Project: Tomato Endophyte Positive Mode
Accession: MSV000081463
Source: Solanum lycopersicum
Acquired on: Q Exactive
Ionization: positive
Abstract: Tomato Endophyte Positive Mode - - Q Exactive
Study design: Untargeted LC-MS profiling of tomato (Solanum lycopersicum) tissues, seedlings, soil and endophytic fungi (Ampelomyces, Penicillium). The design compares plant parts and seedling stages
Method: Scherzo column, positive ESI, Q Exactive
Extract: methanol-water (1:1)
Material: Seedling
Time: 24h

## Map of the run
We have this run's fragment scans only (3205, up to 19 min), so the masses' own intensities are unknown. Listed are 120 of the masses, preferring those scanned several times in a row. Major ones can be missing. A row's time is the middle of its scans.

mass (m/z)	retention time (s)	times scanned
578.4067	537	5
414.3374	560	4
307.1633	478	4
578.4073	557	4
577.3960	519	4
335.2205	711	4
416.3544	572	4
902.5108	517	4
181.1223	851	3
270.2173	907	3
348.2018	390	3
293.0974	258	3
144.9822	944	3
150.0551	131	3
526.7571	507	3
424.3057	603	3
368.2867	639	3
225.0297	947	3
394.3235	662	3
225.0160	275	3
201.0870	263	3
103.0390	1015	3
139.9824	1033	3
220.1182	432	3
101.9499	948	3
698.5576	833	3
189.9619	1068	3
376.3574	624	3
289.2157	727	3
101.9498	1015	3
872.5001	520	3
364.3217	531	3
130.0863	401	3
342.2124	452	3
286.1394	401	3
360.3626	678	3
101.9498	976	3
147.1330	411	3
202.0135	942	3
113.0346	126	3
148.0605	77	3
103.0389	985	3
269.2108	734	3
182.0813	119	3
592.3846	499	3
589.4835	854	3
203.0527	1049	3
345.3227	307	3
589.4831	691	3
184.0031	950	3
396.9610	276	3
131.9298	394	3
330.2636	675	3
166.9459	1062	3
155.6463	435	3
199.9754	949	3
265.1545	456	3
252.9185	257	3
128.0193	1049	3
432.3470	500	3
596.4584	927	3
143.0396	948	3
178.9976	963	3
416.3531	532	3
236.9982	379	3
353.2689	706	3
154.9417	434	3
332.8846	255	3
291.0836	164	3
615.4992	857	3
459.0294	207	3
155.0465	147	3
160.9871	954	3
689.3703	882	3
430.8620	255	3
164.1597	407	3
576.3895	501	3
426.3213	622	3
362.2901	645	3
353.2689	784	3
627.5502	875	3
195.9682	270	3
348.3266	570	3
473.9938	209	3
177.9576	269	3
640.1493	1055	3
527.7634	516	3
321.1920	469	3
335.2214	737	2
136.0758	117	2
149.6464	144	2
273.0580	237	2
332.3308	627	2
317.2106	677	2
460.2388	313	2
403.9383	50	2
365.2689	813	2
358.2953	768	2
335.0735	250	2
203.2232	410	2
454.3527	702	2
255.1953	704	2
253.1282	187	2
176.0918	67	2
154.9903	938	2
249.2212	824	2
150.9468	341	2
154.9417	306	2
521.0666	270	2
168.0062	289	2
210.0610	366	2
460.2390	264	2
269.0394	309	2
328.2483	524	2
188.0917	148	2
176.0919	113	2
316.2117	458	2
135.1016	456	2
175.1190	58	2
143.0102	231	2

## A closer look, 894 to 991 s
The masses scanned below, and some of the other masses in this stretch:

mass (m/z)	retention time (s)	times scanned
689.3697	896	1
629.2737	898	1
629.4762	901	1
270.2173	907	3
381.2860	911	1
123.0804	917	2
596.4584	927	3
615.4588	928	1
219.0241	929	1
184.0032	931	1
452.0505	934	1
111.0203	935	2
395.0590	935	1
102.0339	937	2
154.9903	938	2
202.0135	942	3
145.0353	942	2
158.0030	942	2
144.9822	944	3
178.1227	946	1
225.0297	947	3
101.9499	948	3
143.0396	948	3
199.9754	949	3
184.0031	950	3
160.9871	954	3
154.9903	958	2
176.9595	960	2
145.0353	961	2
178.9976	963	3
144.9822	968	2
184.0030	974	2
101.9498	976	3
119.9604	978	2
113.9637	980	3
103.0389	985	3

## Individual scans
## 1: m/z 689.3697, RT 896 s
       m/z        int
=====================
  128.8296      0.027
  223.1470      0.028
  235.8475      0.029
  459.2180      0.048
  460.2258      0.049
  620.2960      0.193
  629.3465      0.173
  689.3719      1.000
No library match. Formula candidates: C41H53O9+ 0.21.

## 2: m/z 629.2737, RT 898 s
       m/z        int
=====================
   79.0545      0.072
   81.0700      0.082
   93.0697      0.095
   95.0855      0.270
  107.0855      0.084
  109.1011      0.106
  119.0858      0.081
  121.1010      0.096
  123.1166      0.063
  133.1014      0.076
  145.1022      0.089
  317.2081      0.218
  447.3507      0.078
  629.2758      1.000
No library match. Formula: undetermined. By mass alone: 133.1014 C10H13+, 123.1166 C9H15+, 121.1010 C9H13+, 119.0858 C9H11+, 109.1011 C8H13+, 107.0855 C8H11+, 95.0855 C7H11+, 93.0697 C7H9+, 81.0700 C6H9+, 79.0545 C6H7+.

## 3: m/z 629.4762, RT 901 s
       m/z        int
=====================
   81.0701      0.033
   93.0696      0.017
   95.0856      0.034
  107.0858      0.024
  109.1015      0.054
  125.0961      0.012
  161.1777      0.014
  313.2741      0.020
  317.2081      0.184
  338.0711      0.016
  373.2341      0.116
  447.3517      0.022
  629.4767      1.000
Best ion formula, uncertain: C37H66NaO6+.
Peaks:
  81.0701 C6H9+
  93.0696 C7H9+
  95.0856 C7H11+
  107.0858 C8H11+
  109.1015 C8H13+
  125.0961 C8H13O+
  313.2741 C19H37O3+
  317.2081 C18H30NaO3+
  373.2341 C21H34NaO4+
  629.4767 precursor

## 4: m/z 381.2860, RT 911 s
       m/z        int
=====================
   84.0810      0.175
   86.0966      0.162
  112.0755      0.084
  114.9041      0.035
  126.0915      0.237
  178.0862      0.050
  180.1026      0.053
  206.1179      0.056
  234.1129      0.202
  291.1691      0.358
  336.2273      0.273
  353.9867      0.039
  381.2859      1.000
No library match. Formula candidates: C20H37N4O3+ 0.23. Neutral losses: C2H7N to 336.2273. By mass alone: 126.0915 C7H12NO+, 86.0966 C5H12N+, 84.0810 C5H10N+.

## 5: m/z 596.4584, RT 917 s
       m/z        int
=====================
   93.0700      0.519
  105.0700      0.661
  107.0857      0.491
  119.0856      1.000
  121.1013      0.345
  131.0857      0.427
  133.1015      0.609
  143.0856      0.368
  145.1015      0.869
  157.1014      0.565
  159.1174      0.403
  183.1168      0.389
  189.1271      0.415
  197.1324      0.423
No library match. Formula candidates: C38H63NO2P+ 0.13. By mass alone: 159.1174 C12H15+, 157.1014 C12H13+, 145.1015 C11H13+, 143.0856 C11H11+, 133.1015 C10H13+, 131.0857 C10H11+, 121.1013 C9H13+, 119.0856 C9H11+, 107.0857 C8H11+, 105.0700 C8H9+, 93.0700 C7H9+.

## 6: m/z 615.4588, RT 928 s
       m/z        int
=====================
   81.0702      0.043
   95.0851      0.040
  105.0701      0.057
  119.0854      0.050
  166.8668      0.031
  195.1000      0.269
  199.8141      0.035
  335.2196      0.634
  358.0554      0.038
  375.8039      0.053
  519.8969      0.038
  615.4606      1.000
Best ion formula, uncertain: C36H64NaO6+.
Peaks:
  81.0702 C6H9+
  95.0851 C7H11+
  105.0701 C8H9+
  119.0854 C9H11+
  195.1000 C9H16NaO3+
  335.2196 C18H32NaO4+
  615.4606 precursor

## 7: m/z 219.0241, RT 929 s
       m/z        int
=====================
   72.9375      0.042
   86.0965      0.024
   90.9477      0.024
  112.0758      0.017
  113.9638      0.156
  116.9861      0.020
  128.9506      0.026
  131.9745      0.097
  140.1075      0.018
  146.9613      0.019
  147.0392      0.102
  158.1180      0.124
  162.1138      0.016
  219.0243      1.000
Reads as iron adduct ion (FeC6H15N2OS+).

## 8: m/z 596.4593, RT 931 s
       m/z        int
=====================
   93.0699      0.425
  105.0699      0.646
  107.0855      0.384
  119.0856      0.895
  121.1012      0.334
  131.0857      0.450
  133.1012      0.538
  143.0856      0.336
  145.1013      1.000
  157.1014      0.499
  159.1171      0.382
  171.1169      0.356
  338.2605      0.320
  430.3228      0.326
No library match. Formula candidates: C38H63NO2P+ 0.13. By mass alone: 171.1169 C13H15+, 159.1171 C12H15+, 157.1014 C12H13+, 145.1013 C11H13+, 143.0856 C11H11+, 133.1012 C10H13+, 131.0857 C10H11+, 121.1012 C9H13+, 119.0856 C9H11+, 107.0855 C8H11+, 105.0699 C8H9+, 93.0699 C7H9+.

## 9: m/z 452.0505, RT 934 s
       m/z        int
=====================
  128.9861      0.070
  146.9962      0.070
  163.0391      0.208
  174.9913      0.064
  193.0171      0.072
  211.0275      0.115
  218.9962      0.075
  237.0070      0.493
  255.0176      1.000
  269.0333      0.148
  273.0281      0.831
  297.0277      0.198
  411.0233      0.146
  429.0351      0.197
Reads as metal adduct ion.

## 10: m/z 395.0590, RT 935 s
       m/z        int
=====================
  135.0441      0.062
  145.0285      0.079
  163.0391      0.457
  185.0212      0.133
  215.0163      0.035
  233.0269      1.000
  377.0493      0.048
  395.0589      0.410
Tentatively 2-O-caffeoylglucaric acid, O=C(C=Cc1ccc(O)c(O)c1)OC(C(=O)O)C(O)C(O)C(O)C(=O)O or a related isomer (C15H16O11, [M+Na]+). Likely class: Organooxygen compounds.
Peaks:
  135.0441 C8H7O2+
  145.0285 C9H5O2+
  163.0391 C9H7O3+
  185.0212 C9H6NaO3+
  233.0269 C6H10NaO8+
  377.0493 C15H14NaO10+
  395.0589 precursor
Candidates for C15H16O11 [M+Na]+, with the chance of each:
  2-O-caffeoylglucaric acid, O=C(C=Cc1ccc(O)c(O)c1)OC(C(=O)O)C(O)C(O)C(O)C(=O)O, p=0.36
  O=C(C=Cc1ccc(O)c(O)c1)OC(=O)C(O)C(O)C(O)C(O)C(=O)O, p=0.04
  none of these, p=0.60

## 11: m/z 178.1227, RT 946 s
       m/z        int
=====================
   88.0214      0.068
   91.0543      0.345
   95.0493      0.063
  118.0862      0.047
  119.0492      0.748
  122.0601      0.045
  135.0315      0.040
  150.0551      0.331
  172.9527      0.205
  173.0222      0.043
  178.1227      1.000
Ion formula C11H16NO+; adduct and structure open. This scan alone may not settle the call.
Peaks:
  91.0543 C7H7+
  95.0493 C6H7O+
  119.0492 C8H7O+
  122.0601 C7H8NO+
  178.1227 precursor
Candidates for C11H16NO [M]+, with the chance of each:
  [(E)-2-(4-hydroxyphenyl)ethenyl]-trimethylazanium, C[N+](C)(C)C=Cc1ccc(O)cc1, p=0.11
  trimethyl(phenacyl)azanium, C[N+](C)(C)CC(=O)c1ccccc1, p=0.09
  trimethyl-(4-methylbenzoyl)azanium, Cc1ccc(C(=O)[N+](C)(C)C)cc1, p=0.05
  (2-formylphenyl)methyl-trimethylazanium, C[N+](C)(C)Cc1ccccc1C=O, p=0.05
  none of these, p=0.70

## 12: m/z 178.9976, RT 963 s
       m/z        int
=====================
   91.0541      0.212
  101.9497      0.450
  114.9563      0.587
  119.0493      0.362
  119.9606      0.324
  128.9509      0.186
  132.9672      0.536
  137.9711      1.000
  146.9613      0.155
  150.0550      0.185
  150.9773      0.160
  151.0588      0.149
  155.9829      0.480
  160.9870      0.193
Reads as inorganic or metal-containing ion.

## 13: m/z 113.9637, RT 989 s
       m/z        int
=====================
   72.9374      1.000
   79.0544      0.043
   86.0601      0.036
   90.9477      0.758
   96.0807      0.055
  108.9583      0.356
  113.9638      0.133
Reads as iron adduct ion (FeC2H4NO+).

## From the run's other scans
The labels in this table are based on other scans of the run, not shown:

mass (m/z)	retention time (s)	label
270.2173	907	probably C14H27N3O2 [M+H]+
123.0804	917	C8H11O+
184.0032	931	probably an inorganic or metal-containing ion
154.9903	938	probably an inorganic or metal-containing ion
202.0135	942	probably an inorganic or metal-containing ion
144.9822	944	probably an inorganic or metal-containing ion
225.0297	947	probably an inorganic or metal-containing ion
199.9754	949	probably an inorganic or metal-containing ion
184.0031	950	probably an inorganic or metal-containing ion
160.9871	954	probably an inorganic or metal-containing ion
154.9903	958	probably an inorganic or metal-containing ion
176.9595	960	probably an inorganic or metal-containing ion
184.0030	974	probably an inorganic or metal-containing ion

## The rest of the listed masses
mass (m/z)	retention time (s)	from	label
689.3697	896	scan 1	unknown
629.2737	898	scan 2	unknown
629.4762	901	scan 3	tentatively C37H66NaO6+
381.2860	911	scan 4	unknown
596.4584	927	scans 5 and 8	unknown
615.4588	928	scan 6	tentatively C36H64NaO6+
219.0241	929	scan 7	probably an iron adduct ion
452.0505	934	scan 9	probably a metal adduct ion
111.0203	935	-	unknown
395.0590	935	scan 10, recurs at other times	tentatively 2-O-caffeoylglucaric acid or an isomer, C15H16O11 [M+Na]+ (perhaps background, or a peak's tail)
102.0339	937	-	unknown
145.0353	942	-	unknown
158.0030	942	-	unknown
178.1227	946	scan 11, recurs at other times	probably C11H16NO+ (perhaps background, or a peak's tail)
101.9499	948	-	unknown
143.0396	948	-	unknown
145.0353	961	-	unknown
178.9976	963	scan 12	probably an inorganic or metal-containing ion
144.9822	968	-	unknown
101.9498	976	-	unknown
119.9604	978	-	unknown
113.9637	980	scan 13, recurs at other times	probably an iron adduct ion (perhaps background, or a peak's tail)
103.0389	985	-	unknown